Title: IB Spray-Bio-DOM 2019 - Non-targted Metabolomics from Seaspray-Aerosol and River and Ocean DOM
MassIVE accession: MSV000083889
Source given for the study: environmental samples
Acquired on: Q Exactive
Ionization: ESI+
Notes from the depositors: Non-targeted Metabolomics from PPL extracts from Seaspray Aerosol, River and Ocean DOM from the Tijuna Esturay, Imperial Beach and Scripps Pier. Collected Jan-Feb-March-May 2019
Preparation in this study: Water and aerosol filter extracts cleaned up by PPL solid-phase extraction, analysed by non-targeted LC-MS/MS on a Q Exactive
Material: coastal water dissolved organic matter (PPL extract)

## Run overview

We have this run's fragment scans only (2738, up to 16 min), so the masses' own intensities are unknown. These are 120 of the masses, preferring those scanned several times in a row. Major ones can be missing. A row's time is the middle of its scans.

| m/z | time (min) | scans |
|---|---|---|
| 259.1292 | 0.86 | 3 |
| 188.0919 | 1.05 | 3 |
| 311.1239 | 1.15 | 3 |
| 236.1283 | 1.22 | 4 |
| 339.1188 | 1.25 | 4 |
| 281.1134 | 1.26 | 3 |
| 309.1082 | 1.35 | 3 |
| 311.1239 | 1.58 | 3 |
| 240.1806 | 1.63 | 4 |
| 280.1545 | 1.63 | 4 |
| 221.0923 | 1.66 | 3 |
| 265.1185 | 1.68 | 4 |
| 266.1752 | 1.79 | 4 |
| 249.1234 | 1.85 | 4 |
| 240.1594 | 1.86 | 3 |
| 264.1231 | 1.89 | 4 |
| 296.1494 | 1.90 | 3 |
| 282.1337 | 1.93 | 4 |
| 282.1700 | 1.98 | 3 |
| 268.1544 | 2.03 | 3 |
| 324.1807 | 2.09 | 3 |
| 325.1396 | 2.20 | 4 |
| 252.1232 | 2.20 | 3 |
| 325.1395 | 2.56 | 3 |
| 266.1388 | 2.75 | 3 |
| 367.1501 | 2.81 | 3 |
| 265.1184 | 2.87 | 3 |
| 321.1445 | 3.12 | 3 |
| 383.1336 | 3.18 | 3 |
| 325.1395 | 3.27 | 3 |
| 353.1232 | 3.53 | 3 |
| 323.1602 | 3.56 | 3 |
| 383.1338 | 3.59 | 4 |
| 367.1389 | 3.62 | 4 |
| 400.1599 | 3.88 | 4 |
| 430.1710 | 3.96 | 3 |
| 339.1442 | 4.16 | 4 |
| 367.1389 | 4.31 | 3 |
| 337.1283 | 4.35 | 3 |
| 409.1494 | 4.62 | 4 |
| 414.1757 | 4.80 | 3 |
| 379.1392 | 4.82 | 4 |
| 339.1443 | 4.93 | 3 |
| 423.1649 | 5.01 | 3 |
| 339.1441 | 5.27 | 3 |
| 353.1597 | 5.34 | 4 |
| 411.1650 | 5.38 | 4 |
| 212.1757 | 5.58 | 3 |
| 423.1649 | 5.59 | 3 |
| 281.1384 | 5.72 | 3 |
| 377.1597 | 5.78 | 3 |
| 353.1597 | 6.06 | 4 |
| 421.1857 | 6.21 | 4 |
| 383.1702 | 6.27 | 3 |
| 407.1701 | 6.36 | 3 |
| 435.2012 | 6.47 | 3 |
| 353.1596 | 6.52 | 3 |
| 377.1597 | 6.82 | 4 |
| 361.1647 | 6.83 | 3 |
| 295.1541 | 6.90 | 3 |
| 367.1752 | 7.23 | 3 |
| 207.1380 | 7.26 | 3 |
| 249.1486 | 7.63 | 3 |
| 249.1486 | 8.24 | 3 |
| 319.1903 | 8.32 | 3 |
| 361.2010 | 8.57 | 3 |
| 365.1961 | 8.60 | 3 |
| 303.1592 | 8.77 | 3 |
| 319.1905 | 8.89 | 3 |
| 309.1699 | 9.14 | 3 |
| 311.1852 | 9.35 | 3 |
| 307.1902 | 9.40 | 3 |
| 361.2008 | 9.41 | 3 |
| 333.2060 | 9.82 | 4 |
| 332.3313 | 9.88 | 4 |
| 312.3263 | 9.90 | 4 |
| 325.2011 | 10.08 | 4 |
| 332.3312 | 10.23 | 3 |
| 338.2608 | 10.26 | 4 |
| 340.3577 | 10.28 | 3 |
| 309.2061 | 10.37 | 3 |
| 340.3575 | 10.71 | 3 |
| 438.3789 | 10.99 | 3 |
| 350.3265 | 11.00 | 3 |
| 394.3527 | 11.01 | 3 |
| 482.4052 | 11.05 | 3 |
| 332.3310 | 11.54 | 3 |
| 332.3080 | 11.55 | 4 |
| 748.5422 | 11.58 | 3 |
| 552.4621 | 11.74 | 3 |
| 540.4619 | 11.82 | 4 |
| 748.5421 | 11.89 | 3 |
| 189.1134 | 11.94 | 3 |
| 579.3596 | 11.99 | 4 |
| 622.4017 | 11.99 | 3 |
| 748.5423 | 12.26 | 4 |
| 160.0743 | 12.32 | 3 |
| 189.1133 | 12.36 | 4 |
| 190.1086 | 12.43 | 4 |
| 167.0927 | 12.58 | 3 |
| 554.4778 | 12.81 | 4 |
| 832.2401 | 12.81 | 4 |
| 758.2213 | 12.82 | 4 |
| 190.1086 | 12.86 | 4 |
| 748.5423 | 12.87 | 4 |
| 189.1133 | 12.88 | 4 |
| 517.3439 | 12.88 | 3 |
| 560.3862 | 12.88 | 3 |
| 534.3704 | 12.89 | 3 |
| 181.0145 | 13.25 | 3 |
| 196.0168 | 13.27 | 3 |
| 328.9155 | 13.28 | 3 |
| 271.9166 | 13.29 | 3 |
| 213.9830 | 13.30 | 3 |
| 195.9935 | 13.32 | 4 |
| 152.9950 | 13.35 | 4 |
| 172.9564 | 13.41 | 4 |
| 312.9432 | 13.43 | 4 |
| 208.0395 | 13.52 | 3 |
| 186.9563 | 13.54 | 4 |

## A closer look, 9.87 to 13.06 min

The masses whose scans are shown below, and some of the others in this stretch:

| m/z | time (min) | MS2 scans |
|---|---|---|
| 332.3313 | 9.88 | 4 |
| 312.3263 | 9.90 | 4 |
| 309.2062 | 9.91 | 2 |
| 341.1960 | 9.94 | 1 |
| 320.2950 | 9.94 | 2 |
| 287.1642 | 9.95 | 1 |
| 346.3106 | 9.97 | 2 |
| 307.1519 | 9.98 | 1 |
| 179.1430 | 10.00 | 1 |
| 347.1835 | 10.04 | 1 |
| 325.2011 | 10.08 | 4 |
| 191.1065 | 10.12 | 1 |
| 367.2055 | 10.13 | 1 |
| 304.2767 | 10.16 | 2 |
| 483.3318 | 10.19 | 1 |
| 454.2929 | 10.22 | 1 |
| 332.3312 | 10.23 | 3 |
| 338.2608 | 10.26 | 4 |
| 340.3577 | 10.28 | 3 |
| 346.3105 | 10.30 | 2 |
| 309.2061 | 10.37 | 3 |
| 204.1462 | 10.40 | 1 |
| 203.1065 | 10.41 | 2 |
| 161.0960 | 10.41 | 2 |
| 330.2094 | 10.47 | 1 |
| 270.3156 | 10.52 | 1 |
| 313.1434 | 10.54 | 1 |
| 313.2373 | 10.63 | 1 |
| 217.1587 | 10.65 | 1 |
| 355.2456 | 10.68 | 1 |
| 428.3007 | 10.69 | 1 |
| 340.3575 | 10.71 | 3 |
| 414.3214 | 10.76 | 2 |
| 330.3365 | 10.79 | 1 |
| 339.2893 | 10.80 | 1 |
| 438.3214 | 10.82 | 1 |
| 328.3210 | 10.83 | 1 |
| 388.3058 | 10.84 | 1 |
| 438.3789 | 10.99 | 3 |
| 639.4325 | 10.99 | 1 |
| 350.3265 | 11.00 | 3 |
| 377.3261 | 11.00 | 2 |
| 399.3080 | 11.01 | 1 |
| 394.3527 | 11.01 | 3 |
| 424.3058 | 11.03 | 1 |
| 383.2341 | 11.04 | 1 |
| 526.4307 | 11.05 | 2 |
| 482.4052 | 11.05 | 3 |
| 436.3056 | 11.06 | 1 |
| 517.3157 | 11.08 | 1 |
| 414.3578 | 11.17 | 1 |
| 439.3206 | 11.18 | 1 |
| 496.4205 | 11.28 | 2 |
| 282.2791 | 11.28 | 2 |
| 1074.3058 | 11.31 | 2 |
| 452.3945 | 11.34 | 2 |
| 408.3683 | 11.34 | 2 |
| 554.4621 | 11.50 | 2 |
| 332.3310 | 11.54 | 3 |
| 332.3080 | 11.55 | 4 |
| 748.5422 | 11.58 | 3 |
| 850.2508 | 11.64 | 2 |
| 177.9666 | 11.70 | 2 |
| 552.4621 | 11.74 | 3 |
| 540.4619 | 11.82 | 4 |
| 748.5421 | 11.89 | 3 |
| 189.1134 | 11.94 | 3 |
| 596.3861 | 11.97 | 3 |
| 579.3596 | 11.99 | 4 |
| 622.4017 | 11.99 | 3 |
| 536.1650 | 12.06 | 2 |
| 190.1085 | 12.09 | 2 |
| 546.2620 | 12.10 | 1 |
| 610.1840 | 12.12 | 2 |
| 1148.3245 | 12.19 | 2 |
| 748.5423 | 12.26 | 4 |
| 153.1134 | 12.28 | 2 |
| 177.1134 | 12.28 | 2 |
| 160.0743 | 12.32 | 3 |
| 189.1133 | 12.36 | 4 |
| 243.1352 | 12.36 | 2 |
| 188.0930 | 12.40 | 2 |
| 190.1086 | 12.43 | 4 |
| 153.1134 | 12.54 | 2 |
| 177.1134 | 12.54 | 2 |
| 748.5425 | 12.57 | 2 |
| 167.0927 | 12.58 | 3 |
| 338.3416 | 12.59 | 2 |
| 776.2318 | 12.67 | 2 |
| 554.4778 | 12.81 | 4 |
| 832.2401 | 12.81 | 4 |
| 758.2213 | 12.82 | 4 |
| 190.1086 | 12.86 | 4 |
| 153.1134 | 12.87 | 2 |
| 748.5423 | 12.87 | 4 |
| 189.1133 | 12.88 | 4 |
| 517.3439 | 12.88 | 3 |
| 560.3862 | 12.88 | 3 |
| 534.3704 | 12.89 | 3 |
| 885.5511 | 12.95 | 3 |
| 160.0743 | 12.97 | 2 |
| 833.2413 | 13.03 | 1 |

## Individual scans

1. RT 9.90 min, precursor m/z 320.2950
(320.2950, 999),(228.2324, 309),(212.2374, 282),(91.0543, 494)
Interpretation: Likely formula C21H38NO ([M]+, ion C21H38NO+).
Annotated peaks: m/z 91.0543 C7H7+; m/z 212.2374 C14H30N+; m/z 228.2324 C14H30NO+; m/z 320.2950 C21H38NO+ precursor

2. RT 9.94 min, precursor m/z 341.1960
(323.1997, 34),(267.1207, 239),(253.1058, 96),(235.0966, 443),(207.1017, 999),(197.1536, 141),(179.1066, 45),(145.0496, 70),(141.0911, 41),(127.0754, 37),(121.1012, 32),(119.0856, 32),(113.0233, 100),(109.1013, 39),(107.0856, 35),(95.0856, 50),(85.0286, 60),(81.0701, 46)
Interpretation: Likely formula C18H28O6 ([M+H]+, ion C18H29O6+).
Annotated peaks: m/z 81.0701 C6H9+; m/z 85.0286 C4H5O2+; m/z 95.0856 C7H11+; m/z 113.0233 C5H5O3+; m/z 141.0911 C8H13O2+; m/z 145.0496 C6H9O4+; m/z 179.1066 C11H15O2+; m/z 197.1536 C12H21O2+; m/z 207.1017 C12H15O3+

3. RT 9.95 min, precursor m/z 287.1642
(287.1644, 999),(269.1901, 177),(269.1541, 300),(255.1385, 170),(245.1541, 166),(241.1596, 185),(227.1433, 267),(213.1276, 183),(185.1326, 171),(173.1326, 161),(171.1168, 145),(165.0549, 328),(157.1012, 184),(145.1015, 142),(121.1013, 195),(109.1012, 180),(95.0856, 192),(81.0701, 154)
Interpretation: Composition C18H23O3+; not identified further.
Annotated peaks: m/z 81.0701 C6H9+; m/z 95.0856 C7H11+; m/z 109.1012 C8H13+; m/z 121.1013 C9H13+; m/z 145.1015 C11H13+; m/z 157.1012 C12H13+; m/z 165.0549 C9H9O3+; m/z 171.1168 C13H15+; m/z 173.1326 C13H17+; m/z 185.1326 C14H17+; m/z 213.1276 C15H17O+; m/z 227.1433 C16H19O+; m/z 241.1596 C17H21O+; m/z 245.1541 C16H21O2+; m/z 255.1385 C17H19O2+; m/z 269.1541 C18H21O2+; m/z 287.1644 C18H23O3+ precursor

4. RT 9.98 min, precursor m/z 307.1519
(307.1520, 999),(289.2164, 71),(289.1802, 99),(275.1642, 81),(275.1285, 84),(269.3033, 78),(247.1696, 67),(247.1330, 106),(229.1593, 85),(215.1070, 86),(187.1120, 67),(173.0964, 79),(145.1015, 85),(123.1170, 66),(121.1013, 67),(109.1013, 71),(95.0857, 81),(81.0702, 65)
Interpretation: Tentative composition C15H24NaO5+.
Annotated peaks: m/z 81.0702 C6H9+; m/z 95.0857 C7H11+; m/z 109.1013 C8H13+; m/z 121.1013 C9H13+; m/z 123.1170 C9H15+; m/z 145.1015 C11H13+; m/z 173.0964 C12H13O+; m/z 187.1120 C13H15O+; m/z 215.1070 C14H15O2+; m/z 247.1330 C15H19O3+; m/z 307.1520 C15H24NaO5+ precursor

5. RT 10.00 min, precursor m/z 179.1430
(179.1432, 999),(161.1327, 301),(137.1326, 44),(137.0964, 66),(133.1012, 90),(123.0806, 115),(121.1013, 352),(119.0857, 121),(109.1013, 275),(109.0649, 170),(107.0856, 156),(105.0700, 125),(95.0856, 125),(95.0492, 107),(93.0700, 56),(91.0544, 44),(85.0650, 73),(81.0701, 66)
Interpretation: Composition C12H19O+; not identified further.
Annotated peaks: m/z 81.0701 C6H9+; m/z 85.0650 C5H9O+; m/z 91.0544 C7H7+; m/z 93.0700 C7H9+; m/z 95.0492 C6H7O+; m/z 95.0856 C7H11+; m/z 105.0700 C8H9+; m/z 107.0856 C8H11+; m/z 109.0649 C7H9O+; m/z 109.1013 C8H13+; m/z 119.0857 C9H11+; m/z 121.1013 C9H13+; m/z 123.0806 C8H11O+; m/z 133.1012 C10H13+; m/z 137.0964 C9H13O+; m/z 137.1326 C10H17+; m/z 161.1327 C12H17+; m/z 179.1432 C12H19O+ precursor

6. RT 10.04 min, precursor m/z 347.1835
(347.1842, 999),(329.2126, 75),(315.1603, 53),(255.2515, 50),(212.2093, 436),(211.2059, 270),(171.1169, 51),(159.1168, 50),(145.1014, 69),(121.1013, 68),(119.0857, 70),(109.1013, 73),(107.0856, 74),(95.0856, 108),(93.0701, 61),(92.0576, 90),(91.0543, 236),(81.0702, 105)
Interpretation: Tentative composition C18H28NaO5+.
Annotated peaks: m/z 81.0702 C6H9+; m/z 91.0543 C7H7+; m/z 93.0701 C7H9+; m/z 95.0856 C7H11+; m/z 107.0856 C8H11+; m/z 109.1013 C8H13+; m/z 119.0857 C9H11+; m/z 121.1013 C9H13+; m/z 145.1014 C11H13+; m/z 159.1168 C12H15+; m/z 171.1169 C13H15+; m/z 211.2059 C14H27O+; m/z 347.1842 C18H28NaO5+ precursor

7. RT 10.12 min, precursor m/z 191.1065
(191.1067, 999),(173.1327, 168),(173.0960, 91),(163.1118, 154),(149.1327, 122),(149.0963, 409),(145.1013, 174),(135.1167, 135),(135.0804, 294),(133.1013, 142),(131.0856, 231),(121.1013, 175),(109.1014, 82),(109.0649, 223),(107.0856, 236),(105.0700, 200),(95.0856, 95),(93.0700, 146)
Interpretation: Composition C12H15O2+; not identified further.
Annotated peaks: m/z 93.0700 C7H9+; m/z 95.0856 C7H11+; m/z 105.0700 C8H9+; m/z 107.0856 C8H11+; m/z 109.0649 C7H9O+; m/z 109.1014 C8H13+; m/z 121.1013 C9H13+; m/z 131.0856 C10H11+; m/z 133.1013 C10H13+; m/z 135.0804 C9H11O+; m/z 135.1167 C10H15+; m/z 145.1013 C11H13+; m/z 149.0963 C10H13O+; m/z 163.1118 C11H15O+; m/z 173.0960 C12H13O+; m/z 191.1067 C12H15O2+ precursor

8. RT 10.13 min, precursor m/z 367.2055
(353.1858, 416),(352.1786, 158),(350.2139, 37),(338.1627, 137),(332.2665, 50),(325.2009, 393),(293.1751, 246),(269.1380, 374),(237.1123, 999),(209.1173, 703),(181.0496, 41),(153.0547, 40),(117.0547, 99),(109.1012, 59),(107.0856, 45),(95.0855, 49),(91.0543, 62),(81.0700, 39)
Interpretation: Small ions: 117.0547 C5H9O3+, 109.1012 C8H13+, 91.0543 C7H7+. No confident formula. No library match.

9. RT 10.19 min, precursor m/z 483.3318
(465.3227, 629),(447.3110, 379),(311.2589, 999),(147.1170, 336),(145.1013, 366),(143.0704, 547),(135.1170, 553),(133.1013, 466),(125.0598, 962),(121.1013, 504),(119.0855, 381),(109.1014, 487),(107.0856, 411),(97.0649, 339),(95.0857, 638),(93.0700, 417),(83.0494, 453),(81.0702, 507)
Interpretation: Composition C27H47O7+; not identified further.
Annotated peaks: m/z 81.0702 C6H9+; m/z 83.0494 C5H7O+; m/z 93.0700 C7H9+; m/z 95.0857 C7H11+; m/z 97.0649 C6H9O+; m/z 107.0856 C8H11+; m/z 109.1014 C8H13+; m/z 119.0855 C9H11+; m/z 121.1013 C9H13+; m/z 125.0598 C7H9O2+; m/z 133.1013 C10H13+; m/z 135.1170 C10H15+; m/z 143.0704 C7H11O3+; m/z 145.1013 C11H13+; m/z 147.1170 C11H15+; m/z 311.2589 C19H35O3+; m/z 447.3110 C27H43O5+; m/z 465.3227 C27H45O6+

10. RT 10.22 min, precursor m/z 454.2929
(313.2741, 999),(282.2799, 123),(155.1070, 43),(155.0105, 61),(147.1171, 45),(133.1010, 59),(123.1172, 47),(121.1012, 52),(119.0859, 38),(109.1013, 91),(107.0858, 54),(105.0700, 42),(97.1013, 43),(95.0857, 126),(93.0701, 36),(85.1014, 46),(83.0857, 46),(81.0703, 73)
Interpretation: [M+H]+ of LPE 16:0, C21H44NO7P (rule-based lipid annotation).
Annotated peaks: m/z 81.0703 C6H9+; m/z 83.0857 C6H11+; m/z 85.1014 C6H13+; m/z 95.0857 C7H11+; m/z 97.1013 C7H13+; m/z 105.0700 C8H9+; m/z 107.0858 C8H11+; m/z 109.1013 C8H13+; m/z 121.1012 C9H13+; m/z 123.1172 C9H15+; m/z 133.1010 C10H13+; m/z 147.1171 C11H15+; m/z 155.0105 C3H8O5P+; m/z 155.1070 C9H15O2+; m/z 282.2799 C18H36NO+; m/z 313.2741 C19H37O3+

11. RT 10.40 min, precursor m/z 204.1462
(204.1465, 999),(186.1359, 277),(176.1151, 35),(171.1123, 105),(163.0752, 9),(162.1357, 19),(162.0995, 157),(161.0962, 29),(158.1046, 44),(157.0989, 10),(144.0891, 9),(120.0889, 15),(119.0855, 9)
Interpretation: Composition C14H19O+; not identified further. What was isolated is the M+1 isotope of that ion.

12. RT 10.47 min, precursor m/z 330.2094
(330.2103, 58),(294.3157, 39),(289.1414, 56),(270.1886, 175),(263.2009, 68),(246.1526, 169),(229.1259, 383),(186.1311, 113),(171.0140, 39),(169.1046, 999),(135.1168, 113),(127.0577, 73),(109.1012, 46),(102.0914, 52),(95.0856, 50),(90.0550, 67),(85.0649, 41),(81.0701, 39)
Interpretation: Likely formula C17H31NO3S ([M+H]+, ion C17H32NO3S+).
Annotated peaks: m/z 85.0649 C5H9O+; m/z 90.0550 C3H8NO2+; m/z 95.0856 C7H11+; m/z 102.0914 C5H12NO+; m/z 109.1012 C8H13+; m/z 127.0577 C7H11S+; m/z 135.1168 C10H15+; m/z 169.1046 C10H17S+; m/z 186.1311 C10H20NS+; m/z 229.1259 C12H21O2S+; m/z 246.1526 C12H24NO2S+; m/z 263.2009 C17H27O2+; m/z 270.1886 C15H28NOS+; m/z 330.2103 C17H32NO3S+ precursor

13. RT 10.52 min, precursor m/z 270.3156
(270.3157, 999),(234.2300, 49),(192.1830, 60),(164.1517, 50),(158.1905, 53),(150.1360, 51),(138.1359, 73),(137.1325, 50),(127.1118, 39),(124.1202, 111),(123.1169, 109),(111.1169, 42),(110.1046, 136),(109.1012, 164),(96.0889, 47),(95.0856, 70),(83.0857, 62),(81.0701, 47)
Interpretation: Tentative composition C18H40N+. The call may need more than this one scan.

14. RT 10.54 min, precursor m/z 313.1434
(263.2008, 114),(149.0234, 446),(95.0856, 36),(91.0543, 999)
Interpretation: Benzyl butyl phthalate, CCCCOC(=O)c1ccccc1C(=O)OCc1ccccc1 or a close isomer (C19H20O4, [M+H]+).
Annotated peaks: m/z 91.0543 C7H7+; m/z 149.0234 C8H5O3+

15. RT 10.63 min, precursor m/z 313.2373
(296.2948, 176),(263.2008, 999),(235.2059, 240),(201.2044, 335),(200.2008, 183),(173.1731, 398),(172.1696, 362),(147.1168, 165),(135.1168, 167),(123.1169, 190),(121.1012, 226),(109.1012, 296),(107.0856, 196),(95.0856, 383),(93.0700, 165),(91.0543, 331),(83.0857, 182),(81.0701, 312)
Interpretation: Likely formula C18H32O4 ([M+H]+, ion C18H33O4+).
Annotated peaks: m/z 81.0701 C6H9+; m/z 83.0857 C6H11+; m/z 91.0543 C7H7+; m/z 93.0700 C7H9+; m/z 95.0856 C7H11+; m/z 107.0856 C8H11+; m/z 109.1012 C8H13+; m/z 121.1012 C9H13+; m/z 123.1169 C9H15+; m/z 135.1168 C10H15+; m/z 147.1168 C11H15+; m/z 235.2059 C16H27O+; m/z 263.2008 C17H27O2+

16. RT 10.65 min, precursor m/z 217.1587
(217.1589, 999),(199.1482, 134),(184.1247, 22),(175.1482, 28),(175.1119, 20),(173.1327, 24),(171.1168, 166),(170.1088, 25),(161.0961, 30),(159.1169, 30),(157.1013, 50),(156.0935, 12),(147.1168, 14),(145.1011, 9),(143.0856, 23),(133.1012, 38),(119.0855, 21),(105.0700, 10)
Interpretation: Composition C15H21O+; not identified further.
Annotated peaks: m/z 105.0700 C8H9+; m/z 119.0855 C9H11+; m/z 133.1012 C10H13+; m/z 143.0856 C11H11+; m/z 145.1011 C11H13+; m/z 147.1168 C11H15+; m/z 157.1013 C12H13+; m/z 159.1169 C12H15+; m/z 161.0961 C11H13O+; m/z 170.1088 C13H14+•; m/z 171.1168 C13H15+; m/z 173.1327 C13H17+; m/z 175.1119 C12H15O+; m/z 175.1482 C13H19+; m/z 184.1247 C14H16+•; m/z 199.1482 C15H19+; m/z 217.1589 C15H21O+ precursor

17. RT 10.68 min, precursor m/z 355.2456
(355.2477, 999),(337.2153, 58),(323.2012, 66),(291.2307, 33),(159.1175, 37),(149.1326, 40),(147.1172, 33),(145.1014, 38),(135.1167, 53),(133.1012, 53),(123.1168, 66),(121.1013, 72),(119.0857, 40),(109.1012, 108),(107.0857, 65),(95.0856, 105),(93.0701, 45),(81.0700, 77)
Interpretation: Likely formula C18H36O5 ([M+Na]+, ion C18H36NaO5+). Another ion of the same compound would help confirm this.
Annotated peaks: m/z 81.0700 C6H9+; m/z 93.0701 C7H9+; m/z 95.0856 C7H11+; m/z 107.0857 C8H11+; m/z 109.1012 C8H13+; m/z 119.0857 C9H11+; m/z 121.1013 C9H13+; m/z 123.1168 C9H15+; m/z 133.1012 C10H13+; m/z 135.1167 C10H15+; m/z 145.1014 C11H13+; m/z 147.1172 C11H15+; m/z 149.1326 C11H17+; m/z 159.1175 C12H15+; m/z 355.2477 C18H36NaO5+ precursor

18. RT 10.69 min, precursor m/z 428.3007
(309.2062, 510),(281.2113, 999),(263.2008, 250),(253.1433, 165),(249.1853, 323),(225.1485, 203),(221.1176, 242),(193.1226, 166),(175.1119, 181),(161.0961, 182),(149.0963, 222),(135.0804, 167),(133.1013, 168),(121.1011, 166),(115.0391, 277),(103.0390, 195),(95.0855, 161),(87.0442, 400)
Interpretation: Composition C23H42NO6+; not identified further.
Annotated peaks: m/z 87.0442 C4H7O2+; m/z 95.0855 C7H11+; m/z 103.0390 C4H7O3+; m/z 115.0391 C5H7O3+; m/z 121.1011 C9H13+; m/z 133.1013 C10H13+; m/z 135.0804 C9H11O+; m/z 149.0963 C10H13O+; m/z 161.0961 C11H13O+; m/z 175.1119 C12H15O+; m/z 193.1226 C12H17O2+; m/z 221.1176 C13H17O3+; m/z 225.1485 C13H21O3+; m/z 249.1853 C16H25O2+; m/z 253.1433 C14H21O4+; m/z 263.2008 C17H27O2+; m/z 281.2113 C17H29O3+; m/z 309.2062 C18H29O4+

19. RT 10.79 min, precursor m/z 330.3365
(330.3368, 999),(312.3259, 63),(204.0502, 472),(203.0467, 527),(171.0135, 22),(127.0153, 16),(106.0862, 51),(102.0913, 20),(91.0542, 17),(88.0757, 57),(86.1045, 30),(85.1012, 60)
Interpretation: Tentative composition C20H44NO2+. Another ion of the same compound would help confirm this.

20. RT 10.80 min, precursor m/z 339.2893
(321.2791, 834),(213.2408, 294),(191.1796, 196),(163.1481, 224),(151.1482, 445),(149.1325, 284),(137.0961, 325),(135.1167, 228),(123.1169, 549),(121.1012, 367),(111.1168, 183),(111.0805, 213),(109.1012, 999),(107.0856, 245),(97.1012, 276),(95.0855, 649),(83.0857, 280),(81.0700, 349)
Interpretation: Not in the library, but it fragments like FA 20:2 offset by +30.0106 = +CH2O. Likely C21H38O3, observed as [M+H]+. The link is tentative.
Annotated peaks: m/z 81.0700 C6H9+; m/z 83.0857 C6H11+; m/z 95.0855 C7H11+; m/z 97.1012 C7H13+; m/z 107.0856 C8H11+; m/z 109.1012 C8H13+; m/z 111.0805 C7H11O+; m/z 111.1168 C8H15+; m/z 121.1012 C9H13+; m/z 123.1169 C9H15+; m/z 135.1167 C10H15+; m/z 137.0961 C9H13O+; m/z 149.1325 C11H17+; m/z 151.1482 C11H19+; m/z 163.1481 C12H19+; m/z 191.1796 C14H23+; m/z 321.2791 C21H37O2+

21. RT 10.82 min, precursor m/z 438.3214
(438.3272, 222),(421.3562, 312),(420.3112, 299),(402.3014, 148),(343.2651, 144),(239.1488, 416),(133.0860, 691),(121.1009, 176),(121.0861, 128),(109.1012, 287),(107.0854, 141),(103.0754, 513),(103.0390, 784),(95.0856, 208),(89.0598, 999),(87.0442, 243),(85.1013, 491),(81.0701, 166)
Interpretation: Composition C25H44NO5+; not identified further.
Annotated peaks: m/z 81.0701 C6H9+; m/z 85.1013 C6H13+; m/z 87.0442 C4H7O2+; m/z 95.0856 C7H11+; m/z 103.0390 C4H7O3+; m/z 103.0754 C5H11O2+; m/z 107.0854 C8H11+; m/z 109.1012 C8H13+; m/z 121.0861 C5H13O3+; m/z 121.1009 C9H13+; m/z 402.3014 C25H40NO3+; m/z 420.3112 C25H42NO4+

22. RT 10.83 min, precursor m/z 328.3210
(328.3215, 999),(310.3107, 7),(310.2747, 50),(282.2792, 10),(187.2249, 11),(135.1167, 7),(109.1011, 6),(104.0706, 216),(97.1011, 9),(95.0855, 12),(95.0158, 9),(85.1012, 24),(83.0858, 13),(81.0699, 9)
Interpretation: Composition C20H42NO2+; not identified further.
Annotated peaks: m/z 81.0699 C6H9+; m/z 83.0858 C6H11+; m/z 85.1012 C6H13+; m/z 95.0855 C7H11+; m/z 97.1011 C7H13+; m/z 104.0706 C4H10NO2+; m/z 282.2792 C18H36NO+; m/z 328.3215 C20H42NO2+ precursor
Chance of each structure for C20H41NO2 [M+H]+: 0.15 carboxymethyl-hexadecyl-dimethylazanium, CCCCCCCCCCCCCCCC[N+](C)(C)CC(=O)[O-]; 0.85 other

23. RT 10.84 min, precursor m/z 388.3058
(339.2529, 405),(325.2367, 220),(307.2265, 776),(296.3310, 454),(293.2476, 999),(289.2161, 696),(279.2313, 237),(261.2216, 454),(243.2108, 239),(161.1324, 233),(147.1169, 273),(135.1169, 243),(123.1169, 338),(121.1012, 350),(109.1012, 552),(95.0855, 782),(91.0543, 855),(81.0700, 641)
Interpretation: Composition C21H42NO5+; not identified further.
Annotated peaks: m/z 81.0700 C6H9+; m/z 91.0543 C7H7+; m/z 95.0855 C7H11+; m/z 109.1012 C8H13+; m/z 121.1012 C9H13+; m/z 123.1169 C9H15+; m/z 135.1169 C10H15+; m/z 147.1169 C11H15+; m/z 161.1324 C12H17+; m/z 243.2108 C18H27+; m/z 261.2216 C18H29O+; m/z 279.2313 C18H31O2+; m/z 289.2161 C19H29O2+; m/z 293.2476 C19H33O2+; m/z 307.2265 C19H31O3+; m/z 325.2367 C19H33O4+; m/z 339.2529 C20H35O4+

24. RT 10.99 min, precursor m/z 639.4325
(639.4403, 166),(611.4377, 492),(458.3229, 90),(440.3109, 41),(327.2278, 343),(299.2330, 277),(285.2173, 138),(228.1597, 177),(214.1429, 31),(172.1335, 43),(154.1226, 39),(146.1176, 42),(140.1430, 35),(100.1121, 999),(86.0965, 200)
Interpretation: Likely formula C33H58N4O8 ([M+H]+, ion C33H59N4O8+).
Annotated peaks: m/z 86.0965 C5H12N+; m/z 100.1121 C6H14N+; m/z 146.1176 C7H16NO2+; m/z 172.1335 C9H18NO2+; m/z 228.1597 C12H22NO3+; m/z 285.2173 C15H29N2O3+; m/z 299.2330 C16H31N2O3+; m/z 327.2278 C17H31N2O4+; m/z 440.3109 C23H42N3O5+; m/z 458.3229 C23H44N3O6+; m/z 611.4377 C32H59N4O7+; m/z 639.4403 C33H59N4O8+ precursor

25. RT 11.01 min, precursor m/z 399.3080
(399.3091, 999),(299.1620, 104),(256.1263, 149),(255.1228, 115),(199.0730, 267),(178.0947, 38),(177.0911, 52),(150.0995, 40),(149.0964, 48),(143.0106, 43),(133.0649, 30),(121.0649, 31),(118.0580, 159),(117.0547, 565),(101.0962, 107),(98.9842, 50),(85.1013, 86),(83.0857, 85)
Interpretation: Likely formula C21H44O5 ([M+Na]+, ion C21H44NaO5+). Class: Organooxygen compounds. Another ion of the same compound would help confirm this.
Annotated peaks: m/z 83.0857 C6H11+; m/z 85.1013 C6H13+; m/z 101.0962 C6H13O+; m/z 117.0547 C5H9O3+; m/z 121.0649 C8H9O+; m/z 149.0964 C10H13O+; m/z 399.3091 C21H44NaO5+ precursor

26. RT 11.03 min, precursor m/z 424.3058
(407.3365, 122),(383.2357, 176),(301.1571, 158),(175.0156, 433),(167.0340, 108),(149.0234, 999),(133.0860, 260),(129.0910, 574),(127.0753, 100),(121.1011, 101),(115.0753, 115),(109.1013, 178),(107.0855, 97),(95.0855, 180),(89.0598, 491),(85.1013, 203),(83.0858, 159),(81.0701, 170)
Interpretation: Composition C24H42NO5+; not identified further.
Annotated peaks: m/z 81.0701 C6H9+; m/z 83.0858 C6H11+; m/z 85.1013 C6H13+; m/z 95.0855 C7H11+; m/z 107.0855 C8H11+; m/z 109.1013 C8H13+; m/z 115.0753 C6H11O2+; m/z 121.1011 C9H13+; m/z 127.0753 C7H11O2+; m/z 129.0910 C7H13O2+; m/z 149.0234 C8H5O3+; m/z 167.0340 C8H7O4+

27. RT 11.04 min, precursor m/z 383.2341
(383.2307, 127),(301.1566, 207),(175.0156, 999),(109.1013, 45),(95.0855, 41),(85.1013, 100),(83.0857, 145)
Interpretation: The ion is best explained as C21H36O4P+.
Annotated peaks: m/z 83.0857 C6H11+; m/z 85.1013 C6H13+; m/z 95.0855 C7H11+; m/z 109.1013 C8H13+; m/z 175.0156 C6H8O4P+; m/z 301.1566 C15H26O4P+; m/z 383.2307 C21H36O4P+ precursor

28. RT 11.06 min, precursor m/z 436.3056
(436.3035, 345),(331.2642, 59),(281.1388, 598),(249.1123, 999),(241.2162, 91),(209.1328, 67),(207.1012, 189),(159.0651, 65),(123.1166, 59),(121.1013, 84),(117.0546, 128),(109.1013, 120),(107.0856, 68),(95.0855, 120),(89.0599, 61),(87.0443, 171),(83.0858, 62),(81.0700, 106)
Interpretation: Composition C25H42NO5+; not identified further.
Annotated peaks: m/z 81.0700 C6H9+; m/z 83.0858 C6H11+; m/z 87.0443 C4H7O2+; m/z 95.0855 C7H11+; m/z 107.0856 C8H11+; m/z 109.1013 C8H13+; m/z 117.0546 C5H9O3+; m/z 121.1013 C9H13+; m/z 123.1166 C9H15+; m/z 159.0651 C7H11O4+; m/z 207.1012 C12H15O3+; m/z 209.1328 C16H17+; m/z 241.2162 C15H29O2+; m/z 249.1123 C14H17O4+; m/z 281.1388 C15H21O5+; m/z 331.2642 C22H35O2+; m/z 436.3035 C25H42NO5+ precursor

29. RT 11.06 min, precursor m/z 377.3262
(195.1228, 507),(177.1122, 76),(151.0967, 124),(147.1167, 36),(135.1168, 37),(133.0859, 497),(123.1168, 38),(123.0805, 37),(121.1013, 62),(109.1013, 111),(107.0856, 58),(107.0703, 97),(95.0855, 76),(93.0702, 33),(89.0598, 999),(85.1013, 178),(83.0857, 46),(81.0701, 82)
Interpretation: Comes out with scan 25, and the two masses fit one molecule, C21H44O5, as [M+Na]+ there and [M+H]+ here. Tentatively 2-[2-[2-(2-tridecoxyethoxy)ethoxy]ethoxy]ethanol, CCCCCCCCCCCCCOCCOCCOCCOCCO or a related isomer (C21H44O5, [M+H]+).
Annotated peaks: m/z 81.0701 C6H9+; m/z 83.0857 C6H11+; m/z 85.1013 C6H13+; m/z 95.0855 C7H11+; m/z 107.0703 C4H11O3+; m/z 107.0856 C8H11+; m/z 109.1013 C8H13+; m/z 121.1013 C9H13+; m/z 151.0967 C6H15O4+; m/z 195.1228 C8H19O5+

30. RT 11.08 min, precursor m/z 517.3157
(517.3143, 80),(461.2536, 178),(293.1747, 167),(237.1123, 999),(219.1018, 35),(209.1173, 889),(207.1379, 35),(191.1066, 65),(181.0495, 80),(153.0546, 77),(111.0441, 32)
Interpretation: Composition C30H45O7+; not identified further.
Annotated peaks: m/z 153.0546 C8H9O3+; m/z 181.0495 C9H9O4+; m/z 191.1066 C12H15O2+; m/z 209.1173 C12H17O3+; m/z 237.1123 C13H17O4+; m/z 293.1747 C17H25O4+; m/z 461.2536 C26H37O7+; m/z 517.3143 C30H45O7+ precursor

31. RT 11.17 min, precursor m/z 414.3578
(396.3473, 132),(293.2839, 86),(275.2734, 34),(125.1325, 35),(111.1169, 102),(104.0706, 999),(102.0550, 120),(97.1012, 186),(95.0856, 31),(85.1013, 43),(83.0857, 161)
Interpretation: Composition C24H48NO4+; not identified further. Class: Carboxylic acids and derivatives.
Annotated peaks: m/z 83.0857 C6H11+; m/z 85.1013 C6H13+; m/z 97.1012 C7H13+; m/z 102.0550 C4H8NO2+; m/z 104.0706 C4H10NO2+; m/z 111.1169 C8H15+; m/z 293.2839 C20H37O+; m/z 396.3473 C24H46NO3+

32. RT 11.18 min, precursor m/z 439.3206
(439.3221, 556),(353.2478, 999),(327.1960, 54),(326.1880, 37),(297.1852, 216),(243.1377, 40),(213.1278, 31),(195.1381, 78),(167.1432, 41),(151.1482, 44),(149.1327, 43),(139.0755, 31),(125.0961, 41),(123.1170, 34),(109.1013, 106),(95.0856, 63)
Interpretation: Composition C29H43O3+; not identified further.
Annotated peaks: m/z 95.0856 C7H11+; m/z 109.1013 C8H13+; m/z 125.0961 C8H13O+; m/z 149.1327 C11H17+; m/z 151.1482 C11H19+; m/z 167.1432 C11H19O+; m/z 195.1381 C12H19O2+; m/z 297.1852 C20H25O2+; m/z 327.1960 C21H27O3+; m/z 353.2478 C24H33O2+; m/z 439.3221 C29H43O3+ precursor

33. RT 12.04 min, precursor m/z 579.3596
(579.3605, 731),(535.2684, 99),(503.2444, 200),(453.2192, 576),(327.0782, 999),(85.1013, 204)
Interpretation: Likely formula C36H51O4P ([M+H]+, ion C36H52O4P+).
Annotated peaks: m/z 85.1013 C6H13+; m/z 327.0782 C18H16O4P+; m/z 453.2192 C27H34O4P+; m/z 579.3605 C36H52O4P+ precursor
Chance of each structure for C36H51O4P [M+H]+: 0.05 bis(4-nonylphenyl) phenyl phosphate, CCCCCCCCCc1ccc(OP(=O)(Oc2ccccc2)Oc2ccc(CCCCCCCCC)cc2)cc1; 0.05 bis(2-nonylphenyl) phenyl phosphate, CCCCCCCCCc1ccccc1OP(=O)(Oc1ccccc1)Oc1ccccc1CCCCCCCCC; 0.90 other

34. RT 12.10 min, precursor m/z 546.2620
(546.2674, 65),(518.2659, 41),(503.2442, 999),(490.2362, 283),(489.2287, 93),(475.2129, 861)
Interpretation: Ranked ion formulas (unconfirmed): C29H41NO7P+ 0.28. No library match.

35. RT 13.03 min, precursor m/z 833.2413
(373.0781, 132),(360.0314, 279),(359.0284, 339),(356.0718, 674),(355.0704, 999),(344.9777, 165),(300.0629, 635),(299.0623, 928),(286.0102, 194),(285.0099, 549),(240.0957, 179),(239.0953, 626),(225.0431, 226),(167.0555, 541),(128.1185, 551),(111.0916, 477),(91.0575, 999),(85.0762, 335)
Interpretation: Likely siloxane background ion.

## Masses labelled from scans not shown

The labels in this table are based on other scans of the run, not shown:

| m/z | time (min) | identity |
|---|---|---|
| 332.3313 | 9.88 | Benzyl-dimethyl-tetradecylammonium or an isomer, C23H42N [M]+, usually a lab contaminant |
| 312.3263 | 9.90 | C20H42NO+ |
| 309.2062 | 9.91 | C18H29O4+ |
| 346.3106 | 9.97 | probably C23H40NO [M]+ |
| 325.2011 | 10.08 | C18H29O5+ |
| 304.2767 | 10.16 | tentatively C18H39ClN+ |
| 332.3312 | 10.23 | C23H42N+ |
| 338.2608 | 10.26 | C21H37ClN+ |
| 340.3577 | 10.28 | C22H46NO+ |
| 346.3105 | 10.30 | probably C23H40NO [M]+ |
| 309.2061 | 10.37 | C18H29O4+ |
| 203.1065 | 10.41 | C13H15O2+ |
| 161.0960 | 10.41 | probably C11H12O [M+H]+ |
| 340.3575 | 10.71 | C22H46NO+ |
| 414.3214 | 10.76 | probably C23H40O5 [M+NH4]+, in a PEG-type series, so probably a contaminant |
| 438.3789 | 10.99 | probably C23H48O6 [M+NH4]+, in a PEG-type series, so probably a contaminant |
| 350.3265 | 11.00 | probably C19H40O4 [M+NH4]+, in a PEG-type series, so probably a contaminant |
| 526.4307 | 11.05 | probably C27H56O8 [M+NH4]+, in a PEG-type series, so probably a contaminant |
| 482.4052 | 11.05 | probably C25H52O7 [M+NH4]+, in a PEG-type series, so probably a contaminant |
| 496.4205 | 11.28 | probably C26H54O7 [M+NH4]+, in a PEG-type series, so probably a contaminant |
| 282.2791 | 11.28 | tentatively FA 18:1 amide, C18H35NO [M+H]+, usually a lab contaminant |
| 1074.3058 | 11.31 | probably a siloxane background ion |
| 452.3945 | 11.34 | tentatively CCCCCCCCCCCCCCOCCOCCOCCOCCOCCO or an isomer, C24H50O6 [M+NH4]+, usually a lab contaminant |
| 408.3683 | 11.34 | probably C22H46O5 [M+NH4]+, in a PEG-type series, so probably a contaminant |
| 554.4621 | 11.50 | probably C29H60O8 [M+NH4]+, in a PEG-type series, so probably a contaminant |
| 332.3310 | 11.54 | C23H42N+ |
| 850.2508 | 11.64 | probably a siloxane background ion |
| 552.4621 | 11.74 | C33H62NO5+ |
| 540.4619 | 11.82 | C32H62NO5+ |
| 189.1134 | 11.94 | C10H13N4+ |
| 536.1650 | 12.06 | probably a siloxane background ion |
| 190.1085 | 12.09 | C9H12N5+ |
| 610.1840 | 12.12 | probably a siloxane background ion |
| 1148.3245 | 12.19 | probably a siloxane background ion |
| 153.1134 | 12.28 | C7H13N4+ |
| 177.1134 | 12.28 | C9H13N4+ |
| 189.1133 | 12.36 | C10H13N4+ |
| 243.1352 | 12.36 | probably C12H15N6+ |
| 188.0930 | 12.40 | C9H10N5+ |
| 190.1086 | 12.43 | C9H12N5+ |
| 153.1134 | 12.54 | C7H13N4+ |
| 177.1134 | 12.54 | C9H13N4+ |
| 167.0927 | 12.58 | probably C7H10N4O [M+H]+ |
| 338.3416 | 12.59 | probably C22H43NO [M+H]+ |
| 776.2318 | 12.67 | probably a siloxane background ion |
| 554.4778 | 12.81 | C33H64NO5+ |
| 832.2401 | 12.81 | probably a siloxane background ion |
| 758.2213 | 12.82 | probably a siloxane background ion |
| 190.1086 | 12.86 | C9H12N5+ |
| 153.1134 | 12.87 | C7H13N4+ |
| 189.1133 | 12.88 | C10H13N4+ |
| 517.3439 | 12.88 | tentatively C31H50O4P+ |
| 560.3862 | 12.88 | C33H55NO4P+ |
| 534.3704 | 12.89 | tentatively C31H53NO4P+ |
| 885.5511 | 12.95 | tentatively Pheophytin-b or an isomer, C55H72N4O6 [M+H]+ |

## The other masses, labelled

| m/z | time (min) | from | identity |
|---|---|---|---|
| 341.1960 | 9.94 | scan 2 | probably C18H28O6 [M+H]+ |
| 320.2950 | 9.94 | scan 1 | probably C21H38NO [M]+ |
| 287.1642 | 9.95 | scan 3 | C18H23O3+ |
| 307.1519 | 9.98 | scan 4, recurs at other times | tentatively C15H24NaO5+ (perhaps background, or a peak's tail) |
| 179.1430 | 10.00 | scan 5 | C12H19O+ |
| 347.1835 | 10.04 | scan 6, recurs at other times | tentatively C18H28NaO5+ (perhaps background, or a peak's tail) |
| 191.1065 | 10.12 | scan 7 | C12H15O2+ |
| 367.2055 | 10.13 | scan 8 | unknown |
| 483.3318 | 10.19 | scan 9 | C27H47O7+ |
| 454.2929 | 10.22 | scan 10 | LPE 16:0, C21H44NO7P [M+H]+ |
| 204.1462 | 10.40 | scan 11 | perhaps an isotope peak of C14H19O+ |
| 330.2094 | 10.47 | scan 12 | probably C17H31NO3S [M+H]+ |
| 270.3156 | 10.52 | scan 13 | tentatively C18H40N+ |
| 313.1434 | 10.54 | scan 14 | Benzyl butyl phthalate or an isomer, C19H20O4 [M+H]+, usually a lab contaminant |
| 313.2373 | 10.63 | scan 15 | probably C18H32O4 [M+H]+ |
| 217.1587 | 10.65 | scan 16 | C15H21O+ |
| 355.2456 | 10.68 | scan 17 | probably C18H36O5 [M+Na]+ |
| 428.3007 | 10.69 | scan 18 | C23H42NO6+ |
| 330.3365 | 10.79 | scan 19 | tentatively C20H44NO2+ |
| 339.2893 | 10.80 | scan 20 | probably C21H38O3 [M+H]+ |
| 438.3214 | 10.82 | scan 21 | C25H44NO5+ |
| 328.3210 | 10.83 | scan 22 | C20H42NO2+ |
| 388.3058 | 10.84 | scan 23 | C21H42NO5+ |
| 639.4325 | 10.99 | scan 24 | probably C33H58N4O8 [M+H]+ |
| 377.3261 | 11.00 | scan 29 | tentatively 2-[2-[2-(2-tridecoxyethoxy)ethoxy]ethoxy]ethanol or an isomer, C21H44O5 [M+H]+, usually a lab contaminant |
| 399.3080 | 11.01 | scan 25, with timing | probably [M+Na]+ of the molecule that gives 377.3261 (C21H44O5), usually a lab contaminant |
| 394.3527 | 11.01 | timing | probably [M+NH4]+ of the molecule that gives 377.3261 (C21H44O5), usually a lab contaminant |
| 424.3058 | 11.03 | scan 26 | C24H42NO5+ |
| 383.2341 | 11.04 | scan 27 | C21H36O4P+ |
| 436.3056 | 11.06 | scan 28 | C25H42NO5+ |
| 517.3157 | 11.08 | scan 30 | C30H45O7+ |
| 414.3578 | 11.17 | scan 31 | C24H48NO4+ |
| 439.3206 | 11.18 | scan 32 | C29H43O3+ |
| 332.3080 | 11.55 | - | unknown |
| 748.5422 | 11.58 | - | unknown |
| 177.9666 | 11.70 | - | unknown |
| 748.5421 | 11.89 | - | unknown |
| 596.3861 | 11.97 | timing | probably [M+NH4]+ of the molecule that gives 579.3596 (C36H51O4P) |
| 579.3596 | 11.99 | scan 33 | probably C36H51O4P [M+H]+ |
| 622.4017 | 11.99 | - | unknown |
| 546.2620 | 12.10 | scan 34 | unknown |
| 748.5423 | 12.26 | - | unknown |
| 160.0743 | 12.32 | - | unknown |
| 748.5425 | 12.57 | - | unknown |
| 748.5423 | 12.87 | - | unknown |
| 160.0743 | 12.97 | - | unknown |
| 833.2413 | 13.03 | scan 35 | probably a siloxane background ion |

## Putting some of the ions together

- At 11.00 min, 3 masses probably come from one molecule, tentatively 2-[2-[2-(2-tridecoxyethoxy)ethoxy]ethoxy]ethanol or an isomer (C21H44O5), usually a lab contaminant: 377.3261 [M+H]+, 399.3080 [M+Na]+ and 394.3527 [M+NH4]+.
- At 11.99 min, 2 masses probably come from one molecule, C36H51O4P: 579.3596 [M+H]+ and 596.3861 [M+NH4]+.